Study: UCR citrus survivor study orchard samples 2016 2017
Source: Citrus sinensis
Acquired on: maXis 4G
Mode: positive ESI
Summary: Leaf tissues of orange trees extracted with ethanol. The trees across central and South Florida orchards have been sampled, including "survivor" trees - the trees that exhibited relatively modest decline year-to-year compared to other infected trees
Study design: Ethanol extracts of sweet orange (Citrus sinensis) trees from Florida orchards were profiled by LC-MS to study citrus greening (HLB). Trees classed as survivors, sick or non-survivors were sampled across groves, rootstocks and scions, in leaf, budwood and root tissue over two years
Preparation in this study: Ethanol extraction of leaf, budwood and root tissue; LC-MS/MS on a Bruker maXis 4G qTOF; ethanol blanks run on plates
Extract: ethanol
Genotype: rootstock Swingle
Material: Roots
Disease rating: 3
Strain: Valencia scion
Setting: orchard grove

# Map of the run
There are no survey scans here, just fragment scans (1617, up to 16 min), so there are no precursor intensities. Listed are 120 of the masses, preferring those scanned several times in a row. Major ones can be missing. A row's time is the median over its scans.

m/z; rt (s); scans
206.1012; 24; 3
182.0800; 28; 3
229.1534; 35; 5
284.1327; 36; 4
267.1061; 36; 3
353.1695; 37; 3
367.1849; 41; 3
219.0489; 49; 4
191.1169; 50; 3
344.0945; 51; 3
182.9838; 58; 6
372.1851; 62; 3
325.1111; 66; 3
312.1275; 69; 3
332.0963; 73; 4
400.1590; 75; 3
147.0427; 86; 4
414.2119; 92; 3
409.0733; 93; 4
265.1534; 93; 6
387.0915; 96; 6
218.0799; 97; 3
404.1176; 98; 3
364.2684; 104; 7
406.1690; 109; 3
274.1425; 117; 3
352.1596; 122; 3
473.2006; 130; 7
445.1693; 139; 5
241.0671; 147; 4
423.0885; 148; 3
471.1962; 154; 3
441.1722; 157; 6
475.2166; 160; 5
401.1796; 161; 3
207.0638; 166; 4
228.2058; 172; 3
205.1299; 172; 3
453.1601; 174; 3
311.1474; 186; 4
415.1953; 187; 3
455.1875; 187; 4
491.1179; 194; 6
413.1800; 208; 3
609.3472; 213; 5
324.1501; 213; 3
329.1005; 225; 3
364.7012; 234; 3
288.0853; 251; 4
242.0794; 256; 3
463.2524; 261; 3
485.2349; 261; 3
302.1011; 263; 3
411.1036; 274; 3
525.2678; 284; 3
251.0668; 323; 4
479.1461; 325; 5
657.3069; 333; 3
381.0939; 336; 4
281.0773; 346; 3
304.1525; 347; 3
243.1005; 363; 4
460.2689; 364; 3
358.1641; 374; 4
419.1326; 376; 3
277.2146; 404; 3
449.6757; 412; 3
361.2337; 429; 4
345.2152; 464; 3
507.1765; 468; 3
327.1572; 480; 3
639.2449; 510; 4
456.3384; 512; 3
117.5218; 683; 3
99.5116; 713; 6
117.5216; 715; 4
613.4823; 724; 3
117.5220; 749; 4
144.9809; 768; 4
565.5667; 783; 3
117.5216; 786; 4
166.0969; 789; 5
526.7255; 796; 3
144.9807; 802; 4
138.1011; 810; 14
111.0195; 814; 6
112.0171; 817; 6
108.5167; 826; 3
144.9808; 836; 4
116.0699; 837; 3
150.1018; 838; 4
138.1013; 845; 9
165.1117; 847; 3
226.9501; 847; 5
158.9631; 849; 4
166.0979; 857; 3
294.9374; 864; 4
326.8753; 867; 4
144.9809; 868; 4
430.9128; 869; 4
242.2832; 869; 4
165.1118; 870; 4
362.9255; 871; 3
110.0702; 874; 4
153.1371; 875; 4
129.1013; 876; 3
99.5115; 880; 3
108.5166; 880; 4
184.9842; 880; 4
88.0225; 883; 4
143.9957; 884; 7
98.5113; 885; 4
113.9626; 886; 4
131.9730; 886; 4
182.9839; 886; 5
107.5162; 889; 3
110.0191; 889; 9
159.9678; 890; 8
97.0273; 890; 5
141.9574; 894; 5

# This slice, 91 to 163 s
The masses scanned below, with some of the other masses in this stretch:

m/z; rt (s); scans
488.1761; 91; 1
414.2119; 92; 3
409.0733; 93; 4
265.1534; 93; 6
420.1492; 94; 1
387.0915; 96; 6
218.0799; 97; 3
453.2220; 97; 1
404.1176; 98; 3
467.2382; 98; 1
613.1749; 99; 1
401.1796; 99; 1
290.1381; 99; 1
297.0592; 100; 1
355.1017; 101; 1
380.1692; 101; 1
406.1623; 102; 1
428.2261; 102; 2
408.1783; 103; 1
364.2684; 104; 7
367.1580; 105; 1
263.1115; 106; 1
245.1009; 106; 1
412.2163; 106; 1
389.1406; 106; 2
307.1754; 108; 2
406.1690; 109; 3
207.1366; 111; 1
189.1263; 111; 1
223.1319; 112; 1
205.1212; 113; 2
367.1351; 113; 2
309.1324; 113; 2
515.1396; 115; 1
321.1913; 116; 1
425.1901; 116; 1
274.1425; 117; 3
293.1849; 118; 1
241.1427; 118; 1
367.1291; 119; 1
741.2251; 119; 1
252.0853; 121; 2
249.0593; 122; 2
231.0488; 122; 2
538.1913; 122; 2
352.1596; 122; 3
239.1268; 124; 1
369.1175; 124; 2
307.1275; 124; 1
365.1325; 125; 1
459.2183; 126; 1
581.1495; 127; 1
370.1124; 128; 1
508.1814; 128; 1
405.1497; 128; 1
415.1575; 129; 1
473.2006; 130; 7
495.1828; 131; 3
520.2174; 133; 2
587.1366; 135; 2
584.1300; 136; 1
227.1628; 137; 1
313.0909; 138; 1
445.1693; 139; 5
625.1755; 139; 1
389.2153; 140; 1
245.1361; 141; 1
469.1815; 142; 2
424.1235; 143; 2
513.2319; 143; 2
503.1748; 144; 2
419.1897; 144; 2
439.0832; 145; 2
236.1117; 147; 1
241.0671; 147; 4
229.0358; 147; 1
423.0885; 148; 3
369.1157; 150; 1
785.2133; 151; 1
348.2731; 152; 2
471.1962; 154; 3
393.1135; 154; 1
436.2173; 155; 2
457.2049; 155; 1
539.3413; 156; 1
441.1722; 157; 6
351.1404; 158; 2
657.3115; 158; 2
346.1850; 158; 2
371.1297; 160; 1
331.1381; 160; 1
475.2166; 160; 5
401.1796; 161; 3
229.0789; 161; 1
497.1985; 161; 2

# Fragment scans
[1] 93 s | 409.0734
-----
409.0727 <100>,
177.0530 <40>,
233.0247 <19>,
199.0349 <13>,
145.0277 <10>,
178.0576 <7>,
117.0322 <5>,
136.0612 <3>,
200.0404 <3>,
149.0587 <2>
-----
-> Likely O-Feruloylgalactaric acid, COc1cc(C=CC(=O)OC(C(=O)O)C(O)C(O)C(O)C(=O)O)ccc1O (C16H18O11, [M+Na]+). Estimated probability 0.82.
Peak assignments:
- 409.0727: C16H18NaO11+ (precursor)
- 233.0247: C6H10NaO8+
- 199.0349: C10H8NaO3+
- 177.0530: C10H9O3+ feruloyl acylium
- 149.0587: C9H9O2+ (piece *C=Cc1ccc(O)c(OC)c1)
- 145.0277: C9H5O2+
- 117.0322: C8H5O+
Candidates for C16H18O11 [M+Na]+, with the chance of each:
- O-Feruloylgalactaric acid, COc1cc(C=CC(=O)OC(C(=O)O)C(O)C(O)C(O)C(=O)O)ccc1O 82%
- other 18%

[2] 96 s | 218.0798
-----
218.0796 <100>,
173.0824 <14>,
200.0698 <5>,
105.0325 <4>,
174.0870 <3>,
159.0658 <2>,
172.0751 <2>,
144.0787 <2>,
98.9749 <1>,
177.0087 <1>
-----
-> [M+H]+ of C12H11NO3; best candidate, uncertain: 2-(1-methyl-4-oxoquinolin-2-yl)acetic acid, Cn1c(CC(=O)O)cc(=O)c2ccccc21. Estimated probability 0.55. Likely class: Quinolines and derivatives.
Peak assignments:
- 218.0796: C12H12NO3+ (precursor)
- 200.0698: C12H10NO2+
- 172.0751: C11H10NO+
- 144.0787: C10H10N+
- 105.0325: C7H5O+
Candidates for C12H11NO3 [M+H]+, with the chance of each:
- 2-(1-methyl-4-oxoquinolin-2-yl)acetic acid, Cn1c(CC(=O)O)cc(=O)c2ccccc21 55%
- 2-(1-methyl-2-oxoquinolin-4-yl)acetic acid, Cn1c(=O)cc(CC(=O)O)c2ccccc21 6%
- other 39%

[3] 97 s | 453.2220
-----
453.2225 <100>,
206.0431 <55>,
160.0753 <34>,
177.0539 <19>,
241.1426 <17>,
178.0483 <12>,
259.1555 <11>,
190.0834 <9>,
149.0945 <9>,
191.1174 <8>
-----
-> Candidate ion formulas, none certain: C22H33N2O8+, score 0.25.

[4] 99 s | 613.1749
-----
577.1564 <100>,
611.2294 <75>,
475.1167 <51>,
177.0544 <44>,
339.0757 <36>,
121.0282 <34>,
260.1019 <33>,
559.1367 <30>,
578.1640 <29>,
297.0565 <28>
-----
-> Composition C27H33O16+; not identified further. Estimated probability 0.91.
Peak assignments:
- 559.1367: C27H27O13+
- 475.1167: C23H23O11+
- 339.0757: C8H19O14+
- 297.0565: C13H13O8+
- 177.0544: C10H9O3+
- 121.0282: C7H5O2+
Candidates for C27H32O16 [M+H]+, with the chance of each:
- O=C(CC(=O)c1c(O)c(C2OC(CO)C(O)C(O)C2O)c(O)c(C2OC(CO)C(O)C(O)C2O)c1O)c1ccc(O)cc1 14%
- other 86%

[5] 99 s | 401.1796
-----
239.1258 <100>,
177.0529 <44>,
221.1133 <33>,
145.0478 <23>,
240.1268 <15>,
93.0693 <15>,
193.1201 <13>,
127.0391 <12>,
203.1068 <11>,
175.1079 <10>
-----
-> Ion C19H29O9+, likely [M+H]+ of C19H28O9; structure open. Estimated probability 0.78.
Peak assignments:
- 239.1258: C13H19O4+
- 203.1068: C13H15O2+
- 193.1201: C12H17O2+
- 177.0529: C10H9O3+
- 145.0478: C6H9O4+
- 127.0391: C6H7O3+
- 93.0693: C7H9+

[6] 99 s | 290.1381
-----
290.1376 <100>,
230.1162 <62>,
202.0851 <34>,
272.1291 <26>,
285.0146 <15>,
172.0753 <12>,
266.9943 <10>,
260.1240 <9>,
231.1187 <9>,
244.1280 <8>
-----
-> Ion C16H20NO4+, likely [M+H]+ of C16H19NO4; structure open. This scan alone may not settle the call. Estimated probability 0.74.
Peak assignments:
- 290.1376: C16H20NO4+ (precursor)
- 260.1240: C15H18NO3+
- 230.1162: C14H16NO2+
- 202.0851: C12H12NO2+
- 172.0753: C11H10NO+

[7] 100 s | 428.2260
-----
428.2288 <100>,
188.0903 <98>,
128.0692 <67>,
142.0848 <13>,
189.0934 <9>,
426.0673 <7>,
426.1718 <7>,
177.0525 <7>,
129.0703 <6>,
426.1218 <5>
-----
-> Candidate ion formulas, none certain: C21H34NO8+, score 0.81. Top candidate: [M+H]+ of C21H33NO8. Under C21H34NO8+: fragment formulas: 188.0903 C8H14NO4+, 177.0525 C10H9O3+, 142.0848 C7H12NO2+, 128.0692 C6H10NO2+.

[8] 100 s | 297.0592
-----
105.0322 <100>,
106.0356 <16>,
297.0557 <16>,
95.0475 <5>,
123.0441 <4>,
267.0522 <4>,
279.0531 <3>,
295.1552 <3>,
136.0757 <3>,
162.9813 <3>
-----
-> Ion formula probably C13H13O8+. This scan alone may not settle the call. Estimated probability 0.85.
Peak assignments:
- 297.0557: C13H13O8+ (precursor)
- 105.0322: C7H5O+
- 95.0475: C6H7O+

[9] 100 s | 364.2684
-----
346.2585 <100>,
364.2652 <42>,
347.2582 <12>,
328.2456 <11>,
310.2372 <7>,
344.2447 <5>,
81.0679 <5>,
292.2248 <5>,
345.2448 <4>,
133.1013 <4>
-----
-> Ion C18H38NO6+, likely [M+H]+ of C18H37NO6; structure open. Estimated probability 0.94.
Peak assignments:
- 364.2652: C18H38NO6+ (precursor)
- 346.2585: C18H36NO5+
- 328.2456: C18H34NO4+
- 310.2372: C18H32NO3+
- 292.2248: C18H30NO2+
- 81.0679: C6H9+
Candidates for C18H37NO6 [M+H]+, with the chance of each:
- OCCCC(O)CCCCCCCCC(O)C1NC(CO)C(O)C1O 11%
- OCCCC(O)C(O)CCCCCCCCC1NC(CO)C(O)C1O 4%
- OCCCCC(O)CCCCCCCC(O)C1NC(CO)C(O)C1O (in silico) 4%
- other 81%

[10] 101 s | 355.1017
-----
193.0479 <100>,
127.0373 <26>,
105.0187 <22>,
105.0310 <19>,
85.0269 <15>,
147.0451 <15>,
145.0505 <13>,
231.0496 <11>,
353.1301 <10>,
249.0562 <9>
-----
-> Ion C16H19O9+, likely [M+H]+ of C16H18O9; structure open. Estimated probability 0.90.
Peak assignments:
- 231.0496: C9H11O7+
- 193.0479: C10H9O4+
- 127.0373: C6H7O3+
- 105.0187: C3H5O4+
- 85.0269: C4H5O2+

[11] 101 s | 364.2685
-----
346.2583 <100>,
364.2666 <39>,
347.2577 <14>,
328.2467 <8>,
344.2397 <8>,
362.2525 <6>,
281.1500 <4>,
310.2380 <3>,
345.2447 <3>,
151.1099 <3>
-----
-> Ion C18H38NO6+, likely [M+H]+ of C18H37NO6; structure open. Estimated probability 0.97.
Peak assignments:
- 364.2666: C18H38NO6+ (precursor)
- 346.2583: C18H36NO5+
- 328.2467: C18H34NO4+
Candidates for C18H37NO6 [M+H]+, with the chance of each:
- OCCCC(O)CCCCCCCCC(O)C1NC(CO)C(O)C1O 11%
- OCCCC(O)C(O)CCCCCCCCC1NC(CO)C(O)C1O 4%
- OCCCCC(O)CCCCCCCC(O)C1NC(CO)C(O)C1O (in silico) 4%
- other 81%

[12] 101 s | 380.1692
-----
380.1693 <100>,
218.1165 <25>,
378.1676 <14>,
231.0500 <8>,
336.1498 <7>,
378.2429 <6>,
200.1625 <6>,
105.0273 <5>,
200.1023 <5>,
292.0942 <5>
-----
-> Ion C19H26NO7+, likely [M+H]+ of C19H25NO7; structure open. This scan alone may not settle the call. Estimated probability 0.71.
Peak assignments:
- 380.1693: C19H26NO7+ (precursor)
- 292.0942: C18H14NO3+
- 231.0500: C9H11O7+
- 218.1165: C13H16NO2+
- 200.1625: C11H22NO2+
Candidates for C19H25NO7 [M+H]+, with the chance of each:
- Bruceolline M, CC(C)(O)C(=O)Cc1cn(C2OC(CO)C(O)C(O)C2O)c2ccccc12 23%
- other 77%

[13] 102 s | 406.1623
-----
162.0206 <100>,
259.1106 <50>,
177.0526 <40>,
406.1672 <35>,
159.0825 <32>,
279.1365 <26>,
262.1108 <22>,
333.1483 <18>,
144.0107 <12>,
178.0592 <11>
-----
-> Candidate ion formulas, none certain: C16H28N3O7S+, score 0.10.

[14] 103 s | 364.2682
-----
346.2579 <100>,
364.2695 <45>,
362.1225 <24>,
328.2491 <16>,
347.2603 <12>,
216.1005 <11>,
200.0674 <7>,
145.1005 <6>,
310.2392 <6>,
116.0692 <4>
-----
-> Ion C18H38NO6+, likely [M+H]+ of C18H37NO6; structure open. Estimated probability 0.93.
Peak assignments:
- 364.2695: C18H38NO6+ (precursor)
- 346.2579: C18H36NO5+
- 145.1005: C11H13+
- 116.0692: C5H10NO2+
Candidates for C18H37NO6 [M+H]+, with the chance of each:
- OCCCC(O)CCCCCCCCC(O)C1NC(CO)C(O)C1O 11%
- OCCCC(O)C(O)CCCCCCCCC1NC(CO)C(O)C1O 4%
- OCCCCC(O)CCCCCCCC(O)C1NC(CO)C(O)C1O (in silico) 4%
- other 81%

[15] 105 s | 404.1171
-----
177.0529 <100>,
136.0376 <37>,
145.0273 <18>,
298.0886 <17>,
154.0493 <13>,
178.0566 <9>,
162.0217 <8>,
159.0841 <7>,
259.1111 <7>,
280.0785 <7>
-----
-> This mass peaks at the same time as that of scan 1, and together they fit one molecule, C16H18O11, as [M+Na]+ there and [M+NH4]+ here. So this ion is probably C16H22NO11+.
Peak assignments:
- 298.0886: C13H16NO7+
- 280.0785: C13H14NO6+
- 177.0529: C10H9O3+
- 154.0493: C7H8NO3+
- 145.0273: C9H5O2+

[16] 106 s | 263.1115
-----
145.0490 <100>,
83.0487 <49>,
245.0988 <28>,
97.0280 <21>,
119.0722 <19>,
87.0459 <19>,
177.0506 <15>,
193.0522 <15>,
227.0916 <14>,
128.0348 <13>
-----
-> Ion formula probably C11H19O7+. Estimated probability 0.80.
Peak assignments:
- 245.0988: C11H17O6+
- 227.0916: C11H15O5+
- 145.0490: C6H9O4+
- 97.0280: C5H5O2+
- 83.0487: C5H7O+
Candidates for C11H18O7 [M+H]+, with the chance of each:
- C=C1CC(OC2OC(CO)C(O)C(O)C2O)CO1 6%
- C=CCOC1(C)OC2OC(CO)C(O)C(O)C2O1 4%
- other 90%

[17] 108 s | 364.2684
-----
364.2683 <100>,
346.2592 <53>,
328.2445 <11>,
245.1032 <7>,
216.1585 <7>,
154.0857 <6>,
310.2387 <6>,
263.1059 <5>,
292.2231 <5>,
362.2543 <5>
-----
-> Composition C18H38NO6+; not identified further. Estimated probability 0.90.
Peak assignments:
- 364.2683: C18H38NO6+ (precursor)
- 346.2592: C18H36NO5+
- 328.2445: C18H34NO4+
- 292.2231: C18H30NO2+
- 216.1585: C11H22NO3+
- 154.0857: C8H12NO2+
Candidates for C18H37NO6 [M+H]+, with the chance of each:
- OCCCC(O)CCCCCCCCC(O)C1NC(CO)C(O)C1O 20%
- N-dodecyl-2,3,4,5,6-pentahydroxyhexanamide, CCCCCCCCCCCCNC(=O)C(O)C(O)C(O)C(O)CO 12%
- other 68%

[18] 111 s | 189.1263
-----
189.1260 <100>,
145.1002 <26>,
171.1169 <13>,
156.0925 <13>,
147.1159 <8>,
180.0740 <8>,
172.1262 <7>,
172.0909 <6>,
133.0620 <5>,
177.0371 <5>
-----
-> Composition C13H17O+; not identified further. Estimated probability 0.90.
Peak assignments:
- 189.1260: C13H17O+ (precursor)
- 171.1169: C13H15+
- 147.1159: C11H15+
- 145.1002: C11H13+
Candidates for C13H16O [M+H]+, with the chance of each:
- 3,3,5,6-Tetramethyl-1-indanone, Cc1cc2c(cc1C)C(C)(C)CC2=O 9%
- 2-(3,4,5-trimethylphenyl)-2,3-dihydrofuran, Cc1cc(C2CC=CO2)cc(C)c1C 7%
- 3,3,5,7-tetramethyl-2H-inden-1-one, Cc1cc(C)c2c(c1)C(C)(C)CC2=O 5%
- other 79%

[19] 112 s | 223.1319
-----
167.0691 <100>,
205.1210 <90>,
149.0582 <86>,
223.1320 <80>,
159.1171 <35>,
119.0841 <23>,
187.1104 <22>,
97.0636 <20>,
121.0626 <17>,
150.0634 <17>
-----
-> Composition C13H19O3+; not identified further. Estimated probability 1.00.
Peak assignments:
- 223.1320: C13H19O3+ (precursor)
- 205.1210: C13H17O2+
- 187.1104: C13H15O+
- 167.0691: C9H11O3+
- 159.1171: C12H15+
- 149.0582: C9H9O2+
- 121.0626: C8H9O+
- 119.0841: C9H11+
- 97.0636: C6H9O+

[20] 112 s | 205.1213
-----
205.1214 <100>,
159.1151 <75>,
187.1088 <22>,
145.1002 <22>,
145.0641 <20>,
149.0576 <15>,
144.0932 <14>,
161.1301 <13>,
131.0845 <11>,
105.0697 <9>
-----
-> Composition C13H17O2+; not identified further. Estimated probability 1.00.
Peak assignments:
- 205.1214: C13H17O2+ (precursor)
- 187.1088: C13H15O+
- 161.1301: C12H17+
- 159.1151: C12H15+
- 149.0576: C9H9O2+
- 145.1002: C11H13+
- 145.0641: C10H9O+
- 131.0845: C10H11+
- 105.0697: C8H9+

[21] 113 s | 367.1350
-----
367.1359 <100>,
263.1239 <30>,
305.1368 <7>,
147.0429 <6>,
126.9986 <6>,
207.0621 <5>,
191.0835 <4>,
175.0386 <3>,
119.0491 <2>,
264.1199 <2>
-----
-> Ion C16H24NaO8+, likely [M+Na]+ of C16H24O8; structure open. Estimated probability 0.90.
Peak assignments:
- 367.1359: C16H24NaO8+ (precursor)
- 191.0835: C15H11+
- 175.0386: C10H7O3+
- 147.0429: C9H7O2+
- 126.9986: C3H4NaO4+
- 119.0491: C8H7O+

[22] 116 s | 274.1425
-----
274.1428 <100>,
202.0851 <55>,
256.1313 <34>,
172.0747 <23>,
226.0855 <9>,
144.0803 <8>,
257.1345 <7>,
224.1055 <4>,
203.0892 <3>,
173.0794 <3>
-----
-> Ion C16H20NO3+, likely [M+H]+ of C16H19NO3; structure open. Estimated probability 0.93.
Peak assignments:
- 274.1428: C16H20NO3+ (precursor)
- 256.1313: C16H18NO2+
- 226.0855: C14H12NO2+
- 224.1055: C15H14NO+
- 202.0851: C12H12NO2+
- 172.0747: C11H10NO+
- 144.0803: C10H10N+
Candidates, with the chance of each:
- COc1c(CC2OC2(C)C)c(=O)n(C)c2ccccc12 as [M+H]+ 14%
- Edulinine, COc1c(CC(O)C(C)(C)O)c(=O)n(C)c2ccccc12 as [M+H-H2O]+ 11%
- Orijanone, COc1c(CC(=O)C(C)C)c(=O)n(C)c2ccccc12 as [M+H]+ 11%
- COc1c2c(nc3c(C)cccc13)OC(C(C)(C)O)C2 as [M+H]+ (in silico) 6%
- other 58%

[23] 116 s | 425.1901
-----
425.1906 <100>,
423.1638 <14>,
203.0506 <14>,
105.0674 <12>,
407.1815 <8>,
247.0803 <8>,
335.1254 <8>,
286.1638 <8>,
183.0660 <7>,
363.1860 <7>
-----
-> Ion formula probably C20H29N2O8+. This ion alone may not settle the call. Estimated probability 0.78.
Peak assignments:
- 425.1906: C20H29N2O8+ (precursor)
- 407.1815: C20H27N2O7+
- 286.1638: C14H24NO5+
- 247.0803: C10H15O7+
- 203.0506: C3H11N2O8+

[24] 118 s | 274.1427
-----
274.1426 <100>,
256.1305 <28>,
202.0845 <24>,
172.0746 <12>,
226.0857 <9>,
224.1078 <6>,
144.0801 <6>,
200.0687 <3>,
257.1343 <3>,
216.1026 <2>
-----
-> Ion C16H20NO3+, likely [M+H]+ of C16H19NO3; structure open. Estimated probability 0.90. Likely class: Quinolines and derivatives.
Peak assignments:
- 274.1426: C16H20NO3+ (precursor)
- 256.1305: C16H18NO2+
- 226.0857: C14H12NO2+
- 202.0845: C12H12NO2+
- 200.0687: C12H10NO2+
- 172.0746: C11H10NO+
- 144.0801: C10H10N+
Candidates, with the chance of each:
- COc1c(CC2OC2(C)C)c(=O)n(C)c2ccccc12 as [M+H]+ 14%
- Edulinine, COc1c(CC(O)C(C)(C)O)c(=O)n(C)c2ccccc12 as [M+H-H2O]+ 11%
- Orijanone, COc1c(CC(=O)C(C)C)c(=O)n(C)c2ccccc12 as [M+H]+ 11%
- COc1c2c(nc3c(C)cccc13)OC(C(C)(C)O)C2 as [M+H]+ (in silico) 6%
- other 58%

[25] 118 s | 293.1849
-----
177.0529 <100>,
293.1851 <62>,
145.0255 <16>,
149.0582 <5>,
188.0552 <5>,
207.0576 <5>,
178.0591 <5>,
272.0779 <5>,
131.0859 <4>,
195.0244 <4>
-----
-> Ion C16H25N2O3+, likely [M+H]+ of C16H24N2O3; structure open. This scan alone may not settle the call. Estimated probability 0.75.
Peak assignments:
- 293.1851: C16H25N2O3+ (precursor)
- 177.0529: C10H9O3+
- 149.0582: C9H9O2+
- 131.0859: C10H11+
Candidates for C16H24N2O3 [M+H]+, with the chance of each:
- COc1cc(C=CC(=O)NCCCCCCN)ccc1O (in silico) 8%
- CNCCCCCNC(=O)C=Cc1ccc(O)c(OC)c1 (in silico) 5%
- other 87%

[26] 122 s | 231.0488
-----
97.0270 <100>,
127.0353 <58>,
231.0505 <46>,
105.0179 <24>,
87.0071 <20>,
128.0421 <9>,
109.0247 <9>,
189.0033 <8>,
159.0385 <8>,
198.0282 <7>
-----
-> Ion formula probably C9H11O7+. Possibly formed in the source. Estimated probability 0.60.
Peak assignments:
- 231.0505: C9H11O7+ (precursor)
- 105.0179: C3H5O4+
- 97.0270: C5H5O2+
- 87.0071: C3H3O3+

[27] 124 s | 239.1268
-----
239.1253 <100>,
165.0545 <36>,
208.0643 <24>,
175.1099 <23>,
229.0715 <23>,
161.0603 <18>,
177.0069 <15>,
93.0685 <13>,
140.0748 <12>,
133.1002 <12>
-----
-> Ion formula probably C13H19O4+.

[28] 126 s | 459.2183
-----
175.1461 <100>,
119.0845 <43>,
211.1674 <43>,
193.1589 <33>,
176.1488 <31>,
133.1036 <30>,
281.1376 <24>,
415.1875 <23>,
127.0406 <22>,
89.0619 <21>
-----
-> Ion formula probably C22H35O10+. This scan alone may not settle the call.

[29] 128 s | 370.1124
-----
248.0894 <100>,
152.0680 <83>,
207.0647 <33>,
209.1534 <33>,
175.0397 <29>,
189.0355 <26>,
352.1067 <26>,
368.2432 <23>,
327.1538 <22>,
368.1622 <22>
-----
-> Ion formula probably C16H20NO9+. This ion alone may not settle the call.

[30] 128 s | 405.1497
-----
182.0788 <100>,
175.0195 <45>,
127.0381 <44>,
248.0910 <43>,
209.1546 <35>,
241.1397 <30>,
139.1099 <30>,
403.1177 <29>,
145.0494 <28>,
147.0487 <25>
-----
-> Ion formula probably C16H25N2O10+. This ion alone may not settle the call. Estimated probability 0.68.
Peak assignments:
- 248.0910: C13H14NO4+
- 182.0788: C9H12NO3+
- 145.0494: C6H9O4+
- 139.1099: C9H15O+
- 127.0381: C6H7O3+

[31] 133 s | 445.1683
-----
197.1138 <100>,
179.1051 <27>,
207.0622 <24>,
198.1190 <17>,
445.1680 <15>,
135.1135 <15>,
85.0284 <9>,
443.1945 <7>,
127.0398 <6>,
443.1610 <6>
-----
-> Ion C20H29O11+, likely [M+H]+ of C20H28O11; structure open. Much of the strong signal is not assigned to this ion.

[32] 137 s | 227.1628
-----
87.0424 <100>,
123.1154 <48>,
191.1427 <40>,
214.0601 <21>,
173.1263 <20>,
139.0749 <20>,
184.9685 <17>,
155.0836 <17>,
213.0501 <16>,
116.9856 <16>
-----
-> Ion formula probably C13H23O3+. Much of the strong signal is not assigned to this ion.

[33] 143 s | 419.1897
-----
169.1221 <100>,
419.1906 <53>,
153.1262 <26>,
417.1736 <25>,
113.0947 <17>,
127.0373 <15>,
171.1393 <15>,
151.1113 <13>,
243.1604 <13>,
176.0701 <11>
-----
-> Low-mass fragments fit 169.1221 C10H17O2+.

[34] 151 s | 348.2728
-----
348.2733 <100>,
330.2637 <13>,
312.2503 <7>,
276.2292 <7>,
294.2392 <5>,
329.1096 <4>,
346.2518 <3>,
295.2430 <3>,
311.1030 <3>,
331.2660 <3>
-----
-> Ion formula probably C18H38NO5+. Estimated probability 0.58.
Peak assignments:
- 348.2733: C18H38NO5+ (precursor)
- 330.2637: C18H36NO4+
- 312.2503: C18H34NO3+
- 294.2392: C18H32NO2+
- 276.2292: C18H30NO+

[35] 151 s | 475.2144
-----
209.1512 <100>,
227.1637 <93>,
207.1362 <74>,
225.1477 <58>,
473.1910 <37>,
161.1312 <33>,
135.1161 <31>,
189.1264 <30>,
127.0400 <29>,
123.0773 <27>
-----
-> Ion C22H35O11+, likely [M+H]+ of C22H34O11; structure open. Estimated probability 0.79.
Peak assignments:
- 227.1637: C13H23O3+
- 225.1477: C13H21O3+
- 209.1512: C13H21O2+
- 207.1362: C13H19O2+
- 189.1264: C13H17O+
- 161.1312: C12H17+
- 135.1161: C10H15+

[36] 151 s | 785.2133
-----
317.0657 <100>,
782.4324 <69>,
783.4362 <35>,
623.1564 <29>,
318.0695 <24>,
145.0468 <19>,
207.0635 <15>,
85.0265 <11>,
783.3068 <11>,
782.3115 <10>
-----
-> Ion formula probably C34H41O21+.

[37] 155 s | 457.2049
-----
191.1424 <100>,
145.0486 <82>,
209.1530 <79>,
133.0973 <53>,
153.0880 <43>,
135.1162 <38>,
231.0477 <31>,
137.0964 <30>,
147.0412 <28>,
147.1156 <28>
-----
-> Ion formula probably C22H33O10+. Estimated probability 0.81.
Peak assignments:
- 231.0477: C9H11O7+
- 209.1530: C13H21O2+
- 191.1424: C13H19O+
- 147.1156: C11H15+
- 145.0486: C6H9O4+
- 137.0964: C9H13O+
- 135.1162: C10H15+

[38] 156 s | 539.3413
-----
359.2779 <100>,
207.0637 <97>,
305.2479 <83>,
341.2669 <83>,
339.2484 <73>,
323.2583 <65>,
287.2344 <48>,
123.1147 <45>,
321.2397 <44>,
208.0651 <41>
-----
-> Losses from the precursor: C6H12O6 to 359.2779.

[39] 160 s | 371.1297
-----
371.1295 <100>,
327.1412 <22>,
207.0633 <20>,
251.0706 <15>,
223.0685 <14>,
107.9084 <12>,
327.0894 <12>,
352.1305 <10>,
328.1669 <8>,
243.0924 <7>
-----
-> No confident match or formula.

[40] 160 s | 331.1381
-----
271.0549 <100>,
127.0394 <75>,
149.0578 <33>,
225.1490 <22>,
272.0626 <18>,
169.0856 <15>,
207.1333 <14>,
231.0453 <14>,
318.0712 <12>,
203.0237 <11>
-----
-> Ion formula probably C15H23O8+. This scan alone may not settle the call. Much of the strong signal is not assigned to this ion.

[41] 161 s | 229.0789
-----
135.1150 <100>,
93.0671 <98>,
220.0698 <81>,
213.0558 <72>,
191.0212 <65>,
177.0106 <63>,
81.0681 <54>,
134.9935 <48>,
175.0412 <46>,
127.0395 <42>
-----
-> No annotation.

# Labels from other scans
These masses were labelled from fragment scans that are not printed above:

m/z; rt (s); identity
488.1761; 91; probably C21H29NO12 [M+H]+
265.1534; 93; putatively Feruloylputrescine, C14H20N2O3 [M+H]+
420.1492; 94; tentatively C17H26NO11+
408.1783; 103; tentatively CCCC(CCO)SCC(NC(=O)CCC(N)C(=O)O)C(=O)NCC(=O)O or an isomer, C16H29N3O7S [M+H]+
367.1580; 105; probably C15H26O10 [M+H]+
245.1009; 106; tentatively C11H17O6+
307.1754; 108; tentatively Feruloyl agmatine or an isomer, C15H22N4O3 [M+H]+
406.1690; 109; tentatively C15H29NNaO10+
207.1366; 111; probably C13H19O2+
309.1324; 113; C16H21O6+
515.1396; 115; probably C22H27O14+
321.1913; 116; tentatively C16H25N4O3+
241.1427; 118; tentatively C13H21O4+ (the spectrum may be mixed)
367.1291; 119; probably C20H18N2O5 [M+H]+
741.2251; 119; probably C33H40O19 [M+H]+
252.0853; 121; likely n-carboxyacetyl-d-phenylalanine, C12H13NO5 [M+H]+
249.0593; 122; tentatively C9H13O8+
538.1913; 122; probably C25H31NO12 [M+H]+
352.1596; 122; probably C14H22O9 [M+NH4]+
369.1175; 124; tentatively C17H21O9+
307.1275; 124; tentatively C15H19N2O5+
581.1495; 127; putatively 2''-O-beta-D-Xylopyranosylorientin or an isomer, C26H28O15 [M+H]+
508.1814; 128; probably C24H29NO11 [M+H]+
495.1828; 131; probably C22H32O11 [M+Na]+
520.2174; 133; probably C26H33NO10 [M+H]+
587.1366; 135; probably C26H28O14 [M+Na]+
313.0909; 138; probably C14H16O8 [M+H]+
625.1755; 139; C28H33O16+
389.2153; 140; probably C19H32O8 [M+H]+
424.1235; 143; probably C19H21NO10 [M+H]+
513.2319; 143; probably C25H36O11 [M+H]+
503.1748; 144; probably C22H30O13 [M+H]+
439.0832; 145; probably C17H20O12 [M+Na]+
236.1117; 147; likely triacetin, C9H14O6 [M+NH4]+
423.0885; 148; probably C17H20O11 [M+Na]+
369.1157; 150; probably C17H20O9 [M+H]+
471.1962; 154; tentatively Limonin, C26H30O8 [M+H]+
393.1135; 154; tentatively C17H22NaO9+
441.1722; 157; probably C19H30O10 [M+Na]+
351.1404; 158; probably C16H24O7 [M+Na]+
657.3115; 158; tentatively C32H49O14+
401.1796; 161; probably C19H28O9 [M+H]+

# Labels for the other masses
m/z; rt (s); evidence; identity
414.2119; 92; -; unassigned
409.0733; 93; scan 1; likely O-Feruloylgalactaric acid, C16H18O11 [M+Na]+
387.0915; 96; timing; probably [M+H]+ of the molecule that gives 409.0733 (likely O-Feruloylgalactaric acid)
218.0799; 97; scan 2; tentatively 2-(1-methyl-4-oxoquinolin-2-yl)acetic acid, C12H11NO3 [M+H]+
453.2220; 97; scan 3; unassigned
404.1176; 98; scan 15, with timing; probably [M+NH4]+ of the molecule that gives 409.0733 (likely O-Feruloylgalactaric acid)
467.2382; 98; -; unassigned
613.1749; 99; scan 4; C27H33O16+
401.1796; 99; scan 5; probably C19H28O9 [M+H]+
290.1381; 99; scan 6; probably C16H19NO4 [M+H]+
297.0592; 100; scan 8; tentatively C13H13O8+
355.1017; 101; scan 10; probably C16H18O9 [M+H]+
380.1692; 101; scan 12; probably C19H25NO7 [M+H]+
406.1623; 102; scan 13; unassigned
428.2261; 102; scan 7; unassigned
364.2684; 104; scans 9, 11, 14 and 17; probably C18H37NO6 [M+H]+
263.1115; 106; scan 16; tentatively C11H19O7+
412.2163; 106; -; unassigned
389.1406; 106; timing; probably [M+Na]+ of the molecule that gives 367.1580 (C15H26O10)
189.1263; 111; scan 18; C13H17O+
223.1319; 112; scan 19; C13H19O3+
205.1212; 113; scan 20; C13H17O2+
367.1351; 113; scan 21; probably C16H24O8 [M+Na]+
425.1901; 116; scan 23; tentatively C20H29N2O8+
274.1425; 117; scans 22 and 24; probably C16H19NO3 [M+H]+
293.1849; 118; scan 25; probably C16H24N2O3 [M+H]+
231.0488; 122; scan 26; tentatively C9H11O7+
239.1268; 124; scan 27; tentatively C13H19O4+
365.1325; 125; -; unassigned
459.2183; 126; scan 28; tentatively C22H35O10+
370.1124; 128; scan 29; tentatively C16H20NO9+
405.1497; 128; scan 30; tentatively C16H25N2O10+
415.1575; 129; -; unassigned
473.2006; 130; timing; probably [M+H]+ of the molecule that gives 495.1828 (C22H32O11)
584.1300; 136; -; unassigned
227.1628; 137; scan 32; tentatively C13H23O3+ (the spectrum may be mixed)
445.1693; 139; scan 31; probably C20H28O11 [M+H]+ (the spectrum may be mixed)
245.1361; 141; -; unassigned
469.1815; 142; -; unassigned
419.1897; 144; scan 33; unassigned
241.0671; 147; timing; probably [M+Na]+ of the molecule that gives 236.1117 (likely triacetin)
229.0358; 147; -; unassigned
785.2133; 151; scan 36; tentatively C34H41O21+
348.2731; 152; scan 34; tentatively C18H38NO5+
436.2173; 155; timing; probably [M+NH4]+ of the molecule that gives 441.1722 (C19H30O10)
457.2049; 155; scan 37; tentatively C22H33O10+
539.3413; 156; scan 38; unassigned
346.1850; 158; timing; probably [M+NH4]+ of the molecule that gives 351.1404 (C16H24O7)
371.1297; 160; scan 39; unassigned
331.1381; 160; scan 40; tentatively C15H23O8+ (the spectrum may be mixed)
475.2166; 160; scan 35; probably C22H34O11 [M+H]+
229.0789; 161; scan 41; unassigned
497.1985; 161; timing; probably [M+Na]+ of the molecule that gives 475.2166 (C22H34O11)

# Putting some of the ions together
- At 93 s, 3 masses probably come from one molecule, likely O-Feruloylgalactaric acid (C16H18O11): 409.0733 [M+Na]+, 387.0915 [M+H]+ and 404.1176 [M+NH4]+.
- At 105 s, 2 masses probably come from one molecule, C15H26O10: 367.1580 [M+H]+ and 389.1406 [M+Na]+.
- At 131 s, 2 masses probably come from one molecule, C22H32O11: 495.1828 [M+Na]+ and 473.2006 [M+H]+.
- At 147 s, 2 masses probably come from one molecule, likely triacetin (C9H14O6): 236.1117 [M+NH4]+ and 241.0671 [M+Na]+.
- At 157 s, 2 masses probably come from one molecule, C19H30O10: 441.1722 [M+Na]+ and 436.2173 [M+NH4]+.
- At 158 s, 2 masses probably come from one molecule, C16H24O7: 351.1404 [M+Na]+ and 346.1850 [M+NH4]+.
- At 160 s, 2 masses probably come from one molecule, C22H34O11: 475.2166 [M+H]+ and 497.1985 [M+Na]+.